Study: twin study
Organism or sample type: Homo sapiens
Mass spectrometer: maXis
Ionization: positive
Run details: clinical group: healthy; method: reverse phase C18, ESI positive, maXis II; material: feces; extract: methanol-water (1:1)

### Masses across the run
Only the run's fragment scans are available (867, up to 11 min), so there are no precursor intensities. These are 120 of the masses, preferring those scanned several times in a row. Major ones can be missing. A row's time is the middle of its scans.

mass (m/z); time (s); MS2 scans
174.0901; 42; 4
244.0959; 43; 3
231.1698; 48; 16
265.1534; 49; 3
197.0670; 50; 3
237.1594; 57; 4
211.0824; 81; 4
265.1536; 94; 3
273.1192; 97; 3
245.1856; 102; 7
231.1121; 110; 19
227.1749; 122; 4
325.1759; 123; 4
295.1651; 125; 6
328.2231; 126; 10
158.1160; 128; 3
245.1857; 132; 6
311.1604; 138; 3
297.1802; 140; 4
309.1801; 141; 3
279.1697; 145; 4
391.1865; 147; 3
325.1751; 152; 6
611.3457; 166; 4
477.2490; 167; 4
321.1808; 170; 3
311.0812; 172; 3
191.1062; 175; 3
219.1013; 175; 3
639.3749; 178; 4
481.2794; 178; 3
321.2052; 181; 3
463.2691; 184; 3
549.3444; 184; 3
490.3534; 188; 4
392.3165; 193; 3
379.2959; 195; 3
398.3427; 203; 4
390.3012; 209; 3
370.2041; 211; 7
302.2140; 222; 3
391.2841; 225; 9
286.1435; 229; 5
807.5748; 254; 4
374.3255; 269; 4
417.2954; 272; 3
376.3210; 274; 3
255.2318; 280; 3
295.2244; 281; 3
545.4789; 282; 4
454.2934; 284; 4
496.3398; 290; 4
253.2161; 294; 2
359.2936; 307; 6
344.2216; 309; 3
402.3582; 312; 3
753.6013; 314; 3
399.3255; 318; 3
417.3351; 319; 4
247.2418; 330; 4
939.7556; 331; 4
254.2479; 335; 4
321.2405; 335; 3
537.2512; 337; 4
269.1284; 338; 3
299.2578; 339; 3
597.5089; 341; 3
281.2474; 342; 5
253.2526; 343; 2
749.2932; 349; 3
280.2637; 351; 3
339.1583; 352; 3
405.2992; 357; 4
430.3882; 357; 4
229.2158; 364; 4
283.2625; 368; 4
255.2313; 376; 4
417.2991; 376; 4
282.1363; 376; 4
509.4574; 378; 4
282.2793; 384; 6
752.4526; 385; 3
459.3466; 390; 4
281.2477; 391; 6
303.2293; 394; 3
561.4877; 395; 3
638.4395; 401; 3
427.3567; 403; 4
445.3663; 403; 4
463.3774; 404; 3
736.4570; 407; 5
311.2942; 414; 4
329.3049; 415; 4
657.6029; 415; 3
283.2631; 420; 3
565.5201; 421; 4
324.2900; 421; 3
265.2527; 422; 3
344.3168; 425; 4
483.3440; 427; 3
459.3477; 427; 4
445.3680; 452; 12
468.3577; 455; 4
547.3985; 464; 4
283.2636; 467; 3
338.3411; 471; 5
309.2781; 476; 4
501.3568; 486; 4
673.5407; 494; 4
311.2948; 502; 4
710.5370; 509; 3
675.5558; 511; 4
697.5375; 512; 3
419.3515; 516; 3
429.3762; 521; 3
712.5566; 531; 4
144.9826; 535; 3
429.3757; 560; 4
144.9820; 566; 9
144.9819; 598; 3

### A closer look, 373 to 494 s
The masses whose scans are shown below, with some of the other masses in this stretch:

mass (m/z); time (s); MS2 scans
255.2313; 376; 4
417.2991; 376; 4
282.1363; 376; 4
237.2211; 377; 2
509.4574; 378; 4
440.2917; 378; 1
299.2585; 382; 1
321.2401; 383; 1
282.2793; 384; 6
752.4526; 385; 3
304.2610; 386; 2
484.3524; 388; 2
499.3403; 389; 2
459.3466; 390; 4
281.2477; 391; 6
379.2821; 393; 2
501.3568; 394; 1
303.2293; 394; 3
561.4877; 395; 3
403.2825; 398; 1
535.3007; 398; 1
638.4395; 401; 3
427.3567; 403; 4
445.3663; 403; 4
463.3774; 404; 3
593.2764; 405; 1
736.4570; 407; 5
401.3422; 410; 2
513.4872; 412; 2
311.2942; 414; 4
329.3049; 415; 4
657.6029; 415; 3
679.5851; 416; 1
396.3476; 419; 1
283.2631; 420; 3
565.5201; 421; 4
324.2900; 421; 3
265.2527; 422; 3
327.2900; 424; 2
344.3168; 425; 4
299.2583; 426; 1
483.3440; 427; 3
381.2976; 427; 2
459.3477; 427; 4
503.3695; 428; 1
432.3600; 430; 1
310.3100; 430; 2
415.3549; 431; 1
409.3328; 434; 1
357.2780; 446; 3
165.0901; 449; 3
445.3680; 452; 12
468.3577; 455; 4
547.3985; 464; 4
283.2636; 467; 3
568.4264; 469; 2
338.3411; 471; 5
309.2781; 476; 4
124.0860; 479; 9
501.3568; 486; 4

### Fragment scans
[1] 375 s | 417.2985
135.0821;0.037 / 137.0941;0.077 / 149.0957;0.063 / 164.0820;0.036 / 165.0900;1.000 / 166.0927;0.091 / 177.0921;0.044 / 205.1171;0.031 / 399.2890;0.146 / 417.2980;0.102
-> Ion C26H41O4+, likely [M+H]+ of C26H40O4; structure open. Confidence 0.83. Class: Prenol lipids.
Structure candidates for C26H40O4 [M+H]+, most likely first:
- CC(=CCCCCC(C)C(=O)O)CCCC1(C)CCc2c(C)c(O)c(C)c(C)c2O1 (0.08)
- CC(=CCCC(C)CCCC1(C)CCc2c(C)c(O)c(C)c(C)c2O1)CCC(=O)O (in silico) (0.05)
- other (0.87)
Peaks:
- 417.2980: C26H41O4+ precursor
- 399.2890: C26H39O3+ loss of H2O
- 165.0900: C10H13O2+
- 149.0957: C10H13O+

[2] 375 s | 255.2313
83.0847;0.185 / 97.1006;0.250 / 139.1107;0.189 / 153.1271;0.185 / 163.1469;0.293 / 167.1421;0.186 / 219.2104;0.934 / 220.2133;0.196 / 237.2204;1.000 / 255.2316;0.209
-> Composition C16H31O2+; not identified further. Confidence 1.00.
Peaks:
- 255.2316: C16H31O2+ precursor
- 237.2204: C16H29O+ loss of H2O
- 219.2104: C16H27+ loss of 2 H2O
- 167.1421: C11H19O+ loss of C5H12O
- 153.1271: C10H17O+
- 139.1107: C9H15O+
- 97.1006: C7H13+
- 83.0847: C6H11+

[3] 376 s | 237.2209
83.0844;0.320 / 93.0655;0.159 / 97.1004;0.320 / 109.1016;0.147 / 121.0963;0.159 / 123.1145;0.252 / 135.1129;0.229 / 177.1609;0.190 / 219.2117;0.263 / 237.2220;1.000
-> Composition C16H29O+; not identified further.

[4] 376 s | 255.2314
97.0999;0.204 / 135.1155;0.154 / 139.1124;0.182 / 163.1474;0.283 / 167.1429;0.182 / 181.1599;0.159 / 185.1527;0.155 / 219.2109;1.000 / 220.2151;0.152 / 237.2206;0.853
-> Composition C16H31O2+; not identified further. Confidence 1.00.
Peaks:
- 237.2206: C16H29O+ loss of H2O
- 219.2109: C16H27+ loss of 2 H2O
- 185.1527: C11H21O2+ loss of C5H10
- 167.1429: C11H19O+ loss of C5H12O
- 135.1155: C10H15+
- 97.0999: C7H13+

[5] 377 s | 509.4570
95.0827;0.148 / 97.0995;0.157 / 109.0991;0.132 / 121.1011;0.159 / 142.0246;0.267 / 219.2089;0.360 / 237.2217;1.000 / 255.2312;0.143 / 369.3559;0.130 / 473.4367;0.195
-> Best ion formula, uncertain: C32H61O4+. A better scan would help confirm this. Confidence 0.76.
Peaks:
- 473.4367: C32H57O2+ loss of 2 H2O
- 255.2312: C16H31O2+
- 237.2217: C16H29O+
- 219.2089: C16H27+
- 121.1011: C9H13+

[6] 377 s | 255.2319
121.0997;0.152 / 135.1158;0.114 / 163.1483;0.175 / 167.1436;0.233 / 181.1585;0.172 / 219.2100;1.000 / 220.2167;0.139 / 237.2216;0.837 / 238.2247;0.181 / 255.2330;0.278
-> Composition C16H31O2+; not identified further. Confidence 1.00.
Peaks:
- 255.2330: C16H31O2+ precursor
- 237.2216: C16H29O+ loss of H2O
- 219.2100: C16H27+ loss of 2 H2O
- 181.1585: C12H21O+ loss of C4H10O
- 135.1158: C10H15+
- 121.0997: C9H13+

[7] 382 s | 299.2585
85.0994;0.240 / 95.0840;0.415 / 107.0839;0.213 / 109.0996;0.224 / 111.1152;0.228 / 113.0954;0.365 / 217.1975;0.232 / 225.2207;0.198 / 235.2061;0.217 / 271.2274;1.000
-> Best ion formula, uncertain: C18H35O3+. This ion alone may not settle the call. Much of the strong signal is not assigned to this ion.

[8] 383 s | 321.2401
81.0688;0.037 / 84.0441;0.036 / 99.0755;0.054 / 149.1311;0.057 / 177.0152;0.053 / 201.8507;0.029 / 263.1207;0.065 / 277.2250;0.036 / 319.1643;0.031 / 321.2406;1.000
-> Best ion formula, uncertain: C18H34NaO3+. A better scan would help confirm this.

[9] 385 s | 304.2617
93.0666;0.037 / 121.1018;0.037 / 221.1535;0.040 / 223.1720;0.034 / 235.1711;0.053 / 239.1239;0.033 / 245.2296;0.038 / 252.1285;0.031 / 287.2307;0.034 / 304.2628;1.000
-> Unknown.

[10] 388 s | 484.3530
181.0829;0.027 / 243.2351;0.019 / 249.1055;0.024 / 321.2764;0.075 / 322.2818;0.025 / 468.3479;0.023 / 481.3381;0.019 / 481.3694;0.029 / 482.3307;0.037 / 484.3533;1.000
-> No annotation.

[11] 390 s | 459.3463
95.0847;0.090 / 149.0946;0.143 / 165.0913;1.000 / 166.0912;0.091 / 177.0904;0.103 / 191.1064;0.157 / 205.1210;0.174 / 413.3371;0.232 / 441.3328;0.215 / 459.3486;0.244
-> Ion C29H47O4+, likely [M+H]+ of C29H46O4; structure open. Confidence 0.91. Class: Prenol lipids.
Structure candidates for C29H46O4 [M+H]+, most likely first:
- Cc1c(C)c2c(c(C=O)c1O)CCC(C)(C(=O)CCC(C)CCCC(C)CCCC(C)C)O2 (0.18)
- CC(=CCCC(C)CCCC(C)CCCC1(C)CCc2c(C)c(O)c(C)c(C)c2O1)C(=O)O (in silico) (0.10)
- other (0.72)
Peaks:
- 459.3486: C29H47O4+ precursor
- 441.3328: C29H45O3+ loss of H2O
- 205.1210: C13H17O2+
- 191.1064: C12H15O2+
- 177.0904: C11H13O2+
- 165.0913: C10H13O2+
- 149.0946: C10H13O+
- 95.0847: C7H11+

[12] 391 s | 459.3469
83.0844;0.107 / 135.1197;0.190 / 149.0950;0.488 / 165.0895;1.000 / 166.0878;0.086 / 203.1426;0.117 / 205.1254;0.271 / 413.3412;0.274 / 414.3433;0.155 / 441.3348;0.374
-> Composition C29H47O4+; not identified further. Confidence 0.99. Class: Prenol lipids.
Peaks:
- 441.3348: C29H45O3+ loss of H2O
- 413.3412: C28H45O2+ loss of CH2O2
- 203.1426: C14H19O+
- 165.0895: C10H13O2+
- 149.0950: C10H13O+
- 83.0844: C6H11+

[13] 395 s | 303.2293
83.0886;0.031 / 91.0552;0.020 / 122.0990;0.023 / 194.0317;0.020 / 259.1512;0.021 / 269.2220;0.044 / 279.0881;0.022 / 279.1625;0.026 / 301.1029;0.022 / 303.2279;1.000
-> Best ion formula, uncertain: C18H32NaO2+. A better scan would help confirm this.

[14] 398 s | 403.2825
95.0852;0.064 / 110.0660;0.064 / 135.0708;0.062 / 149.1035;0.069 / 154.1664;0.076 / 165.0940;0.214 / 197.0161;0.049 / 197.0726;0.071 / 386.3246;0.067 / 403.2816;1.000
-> Best ion formula, uncertain: C23H40NaO4+. A better scan would help confirm this.

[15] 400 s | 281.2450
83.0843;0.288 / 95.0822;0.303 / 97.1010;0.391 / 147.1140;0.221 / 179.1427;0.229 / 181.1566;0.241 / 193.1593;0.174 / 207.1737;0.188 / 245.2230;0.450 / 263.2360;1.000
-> Losses from the precursor: 2 H2O to 245.2230. By mass alone: 83.0843 C6H11+.

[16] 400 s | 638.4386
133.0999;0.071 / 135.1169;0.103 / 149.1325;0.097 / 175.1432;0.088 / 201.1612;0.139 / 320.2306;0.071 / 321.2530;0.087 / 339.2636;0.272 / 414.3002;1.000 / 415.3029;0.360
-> Ion C39H60NO6+, likely [M+H]+ of C39H59NO6; structure open. A better scan would help confirm this. Confidence 0.71.
Peaks:
- 414.3002: C26H40NO3+
- 149.1325: C11H17+
- 135.1169: C10H15+
- 133.0999: C10H13+

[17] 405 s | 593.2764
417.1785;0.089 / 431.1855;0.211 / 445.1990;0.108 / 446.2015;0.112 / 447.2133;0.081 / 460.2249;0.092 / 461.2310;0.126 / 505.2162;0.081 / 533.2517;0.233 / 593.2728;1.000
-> Best ion formula, uncertain: C35H37N4O5+. Confidence 0.57.
Peaks:
- 593.2728: C35H37N4O5+ precursor
- 533.2517: C33H33N4O3+ loss of C2H4O2
- 505.2162: C35H27N3O+•
- 460.2249: C32H30NO2+
- 447.2133: C28H31O5+
- 417.1785: C25H25N2O4+

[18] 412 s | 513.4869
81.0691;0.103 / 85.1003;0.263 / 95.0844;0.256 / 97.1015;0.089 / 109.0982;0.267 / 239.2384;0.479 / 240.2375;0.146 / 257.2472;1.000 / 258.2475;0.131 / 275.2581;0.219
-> Best ion formula, uncertain: C32H65O4+. A better scan would help confirm this. Confidence 0.84.
Peaks:
- 275.2581: C16H35O3+
- 257.2472: C16H33O2+
- 97.1015: C7H13+
- 95.0844: C7H11+
- 85.1003: C6H13+
- 81.0691: C6H9+

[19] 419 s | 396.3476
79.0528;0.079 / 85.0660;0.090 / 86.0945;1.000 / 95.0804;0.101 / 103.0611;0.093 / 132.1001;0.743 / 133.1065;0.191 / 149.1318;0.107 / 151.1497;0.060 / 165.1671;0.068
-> Composition C24H46NO3+; not identified further. A better scan would help confirm this. Much of the strong signal is not assigned to this ion.

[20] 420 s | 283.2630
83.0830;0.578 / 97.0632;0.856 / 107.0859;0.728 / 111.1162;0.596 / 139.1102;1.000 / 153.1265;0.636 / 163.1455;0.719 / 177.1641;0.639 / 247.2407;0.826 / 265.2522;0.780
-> Composition C18H35O2+; not identified further.

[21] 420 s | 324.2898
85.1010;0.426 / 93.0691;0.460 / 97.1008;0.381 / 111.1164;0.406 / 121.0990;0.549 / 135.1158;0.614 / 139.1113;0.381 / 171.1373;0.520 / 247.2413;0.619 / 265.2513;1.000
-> Best ion formula, uncertain: C20H38NO2+.

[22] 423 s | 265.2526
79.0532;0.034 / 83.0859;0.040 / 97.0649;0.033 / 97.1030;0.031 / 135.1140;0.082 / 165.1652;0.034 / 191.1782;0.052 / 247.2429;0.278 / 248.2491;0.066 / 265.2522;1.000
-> Composition C18H33O+; not identified further.

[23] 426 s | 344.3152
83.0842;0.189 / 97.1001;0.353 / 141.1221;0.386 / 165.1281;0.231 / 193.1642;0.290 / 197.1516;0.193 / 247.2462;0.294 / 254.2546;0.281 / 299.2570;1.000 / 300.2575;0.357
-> Composition C20H42NO3+; not identified further. Much of the strong signal is not assigned to this ion.

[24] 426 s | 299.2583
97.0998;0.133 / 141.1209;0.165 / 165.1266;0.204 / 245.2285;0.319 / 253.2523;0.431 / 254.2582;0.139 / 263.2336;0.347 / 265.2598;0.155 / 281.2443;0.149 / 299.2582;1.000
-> Composition C18H35O3+; not identified further. A better scan would help confirm this.

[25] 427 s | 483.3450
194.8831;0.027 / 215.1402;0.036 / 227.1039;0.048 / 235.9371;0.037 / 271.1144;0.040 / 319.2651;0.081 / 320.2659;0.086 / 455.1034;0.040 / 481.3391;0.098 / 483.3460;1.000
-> Best ion formula, uncertain: C29H48NaO4+. This ion alone may not settle the call.

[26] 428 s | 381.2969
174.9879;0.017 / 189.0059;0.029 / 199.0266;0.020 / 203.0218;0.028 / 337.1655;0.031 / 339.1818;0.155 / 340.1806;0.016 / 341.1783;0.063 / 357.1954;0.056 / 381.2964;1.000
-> Composition C21H42NaO4+; not identified further. This ion alone may not settle the call.

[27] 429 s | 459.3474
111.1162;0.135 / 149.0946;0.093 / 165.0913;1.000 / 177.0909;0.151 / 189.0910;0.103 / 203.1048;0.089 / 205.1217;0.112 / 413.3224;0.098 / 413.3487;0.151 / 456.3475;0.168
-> Best ion formula, uncertain: C29H47O4+. Confidence 0.89.
Peaks:
- 205.1217: C13H17O2+
- 203.1048: C13H15O2+
- 189.0910: C12H13O2+
- 177.0909: C11H13O2+
- 165.0913: C10H13O2+
- 149.0946: C10H13O+
- 111.1162: C8H15+

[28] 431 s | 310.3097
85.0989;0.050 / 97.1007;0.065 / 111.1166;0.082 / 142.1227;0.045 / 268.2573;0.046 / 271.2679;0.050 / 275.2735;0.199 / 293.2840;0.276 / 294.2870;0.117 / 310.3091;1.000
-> Probably FA 20:1 amide, C20H39NO, as [M+H]+. Confidence 0.75.
Peaks:
- 310.3091: C20H40NO+ precursor
- 293.2840: C20H37O+ loss of NH3
- 275.2735: C20H35+ loss of H2O + NH3
- 142.1227: C8H16NO+
- 111.1166: C8H15+
- 97.1007: C7H13+

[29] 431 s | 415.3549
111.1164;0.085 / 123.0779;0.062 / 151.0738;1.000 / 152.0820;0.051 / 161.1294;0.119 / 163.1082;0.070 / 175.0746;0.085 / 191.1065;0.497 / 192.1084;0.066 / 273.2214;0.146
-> Best ion formula, uncertain: C28H47O2+. Confidence 0.87. Class: Prenol lipids.
Structure candidates for C28H46O2 [M+H]+, most likely first:
- CC(C)=CCCC(C)CCCC(C)CCCC1(C)CCc2cc(O)c(C)c(C)c2O1 (0.28)
- CC(C)=CCCC(C)CCCC(C)CCCC1(C)CCc2c(C)c(O)cc(C)c2O1 (0.13)
- other (0.59)
Peaks:
- 273.2214: C19H29O+
- 191.1065: C12H15O2+
- 175.0746: C11H11O2+
- 151.0738: C9H11O2+
- 111.1164: C8H15+

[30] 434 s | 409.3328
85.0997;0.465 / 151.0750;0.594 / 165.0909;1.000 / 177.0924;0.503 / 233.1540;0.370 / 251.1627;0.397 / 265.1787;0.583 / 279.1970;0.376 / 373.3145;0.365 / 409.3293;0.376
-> Tentative formulas, best first: C25H45O4+, score 0.58. Top candidate: [M+H]+ of C25H44O4. Under C25H45O4+: assigned ions: 265.1787 C16H25O3+, 251.1627 C15H23O3+, 165.0909 C10H13O2+, 151.0750 C9H11O2+.

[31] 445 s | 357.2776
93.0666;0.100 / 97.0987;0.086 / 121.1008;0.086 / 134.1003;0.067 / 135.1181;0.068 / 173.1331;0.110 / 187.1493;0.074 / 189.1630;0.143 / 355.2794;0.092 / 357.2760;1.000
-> Composition C24H37O2+; not identified further.

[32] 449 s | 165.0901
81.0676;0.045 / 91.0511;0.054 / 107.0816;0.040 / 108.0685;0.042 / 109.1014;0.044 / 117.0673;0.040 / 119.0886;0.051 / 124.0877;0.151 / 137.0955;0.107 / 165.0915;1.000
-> Ion C10H13O2+, likely [M+H]+ of C10H12O2; structure open.

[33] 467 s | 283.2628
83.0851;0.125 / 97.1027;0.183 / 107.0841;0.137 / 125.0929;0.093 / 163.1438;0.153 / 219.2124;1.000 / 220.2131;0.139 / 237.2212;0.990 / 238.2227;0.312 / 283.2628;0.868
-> Composition C18H35O2+; not identified further. A better scan would help confirm this.

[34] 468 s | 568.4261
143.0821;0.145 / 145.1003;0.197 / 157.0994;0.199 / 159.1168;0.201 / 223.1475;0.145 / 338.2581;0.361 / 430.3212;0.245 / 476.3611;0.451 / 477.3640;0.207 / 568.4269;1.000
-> By mass alone: 159.1168 C12H15+, 145.1003 C11H13+.

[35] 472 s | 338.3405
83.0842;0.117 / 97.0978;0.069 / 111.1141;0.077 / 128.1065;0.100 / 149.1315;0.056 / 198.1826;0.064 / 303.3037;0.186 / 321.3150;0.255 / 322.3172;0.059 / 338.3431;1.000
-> Losses from the precursor: H2O + NH3 to 303.3037.

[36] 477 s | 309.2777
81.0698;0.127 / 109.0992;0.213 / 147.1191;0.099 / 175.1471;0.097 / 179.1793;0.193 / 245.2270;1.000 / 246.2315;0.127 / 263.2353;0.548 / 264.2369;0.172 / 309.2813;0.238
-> Ion C20H37O2+, likely [M+H]+ of C20H36O2; structure open. Confidence 0.81.
Peaks:
- 309.2813: C20H37O2+ precursor
- 263.2353: C18H31O+ loss of C2H6O
- 245.2270: C18H29+
- 179.1793: C13H23+
- 81.0698: C6H9+

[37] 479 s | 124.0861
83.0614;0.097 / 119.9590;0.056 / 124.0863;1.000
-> Composition C6H10N3+; not identified further. A better scan would help confirm this.

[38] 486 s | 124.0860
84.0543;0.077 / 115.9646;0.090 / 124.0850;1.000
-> Best ion formula, uncertain: C6H10N3+. A better scan would help confirm this.

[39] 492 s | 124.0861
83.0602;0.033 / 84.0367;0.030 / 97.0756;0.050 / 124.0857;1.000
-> Composition C6H10N3+; not identified further. A better scan would help confirm this. Confidence 0.95.
Peaks:
- 124.0857: C6H10N3+ precursor
- 97.0756: C5H9N2+ loss of HCN
- 83.0602: C4H7N2+ loss of C2H3N

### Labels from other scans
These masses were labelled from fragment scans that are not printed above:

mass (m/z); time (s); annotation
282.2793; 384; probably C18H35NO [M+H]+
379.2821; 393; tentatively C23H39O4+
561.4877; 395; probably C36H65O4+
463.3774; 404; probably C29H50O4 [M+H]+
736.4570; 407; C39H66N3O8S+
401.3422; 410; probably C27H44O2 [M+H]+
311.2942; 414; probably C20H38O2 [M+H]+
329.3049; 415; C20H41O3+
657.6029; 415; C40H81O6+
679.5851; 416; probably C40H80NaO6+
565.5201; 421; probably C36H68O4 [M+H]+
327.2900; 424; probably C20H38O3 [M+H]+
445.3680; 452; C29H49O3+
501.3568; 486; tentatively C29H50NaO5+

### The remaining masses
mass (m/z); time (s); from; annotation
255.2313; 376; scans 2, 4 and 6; C16H31O2+
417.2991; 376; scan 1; probably C26H40O4 [M+H]+
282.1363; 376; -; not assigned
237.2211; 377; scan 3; probably C16H29O+
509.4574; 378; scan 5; tentatively C32H61O4+
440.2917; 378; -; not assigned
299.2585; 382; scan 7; tentatively C18H35O3+ (the spectrum may be mixed)
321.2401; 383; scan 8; tentatively C18H34NaO3+
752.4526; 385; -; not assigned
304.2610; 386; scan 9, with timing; probably [M+Na]+ of the molecule that gives 282.2793 (C18H35NO)
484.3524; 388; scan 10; not assigned
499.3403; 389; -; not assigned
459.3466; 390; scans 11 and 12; probably C29H46O4 [M+H]+
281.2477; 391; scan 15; not assigned
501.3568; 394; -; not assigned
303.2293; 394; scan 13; tentatively C18H32NaO2+
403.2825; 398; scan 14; tentatively C23H40NaO4+
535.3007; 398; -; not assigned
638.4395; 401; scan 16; probably C39H59NO6 [M+H]+
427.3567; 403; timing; probably [M+H-2H2O]+ of the molecule that gives 463.3774 (C29H50O4)
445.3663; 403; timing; probably [M+H-H2O]+ of the molecule that gives 463.3774 (C29H50O4)
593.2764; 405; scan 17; tentatively C35H37N4O5+
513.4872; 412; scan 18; tentatively C32H65O4+
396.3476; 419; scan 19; probably C24H46NO3+ (the spectrum may be mixed)
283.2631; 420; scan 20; probably C18H35O2+
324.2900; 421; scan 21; tentatively C20H38NO2+
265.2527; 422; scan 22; probably C18H33O+
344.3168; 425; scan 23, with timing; probably [M+NH4]+ of the molecule that gives 327.2900 (C20H38O3)
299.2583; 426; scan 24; probably C18H35O3+
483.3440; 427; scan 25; tentatively C29H48NaO4+
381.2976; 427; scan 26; probably C21H42NaO4+
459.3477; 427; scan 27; tentatively C29H47O4+
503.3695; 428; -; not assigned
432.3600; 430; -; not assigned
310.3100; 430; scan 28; likely FA 20:1 amide, C20H39NO [M+H]+
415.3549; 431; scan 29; tentatively C28H47O2+
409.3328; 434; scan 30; not assigned
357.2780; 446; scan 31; probably C24H37O2+
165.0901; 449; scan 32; probably C10H12O2 [M+H]+
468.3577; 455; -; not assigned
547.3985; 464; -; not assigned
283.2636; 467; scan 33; probably C18H35O2+
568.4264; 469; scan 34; not assigned
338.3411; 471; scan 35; not assigned
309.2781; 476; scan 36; probably C20H36O2 [M+H]+
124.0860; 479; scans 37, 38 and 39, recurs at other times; probably C6H10N3+ (perhaps background, or a peak's tail)

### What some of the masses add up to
- At 384 s, 2 masses probably come from one molecule, C18H35NO: 282.2793 [M+H]+ and 304.2610 [M+Na]+.
- At 404 s, 3 masses probably come from one molecule, C29H50O4: 463.3774 [M+H]+, 445.3663 [M+H-H2O]+ and 427.3567 [M+H-2H2O]+.
- At 424 s, 2 masses probably come from one molecule, C20H38O3: 327.2900 [M+H]+ and 344.3168 [M+NH4]+.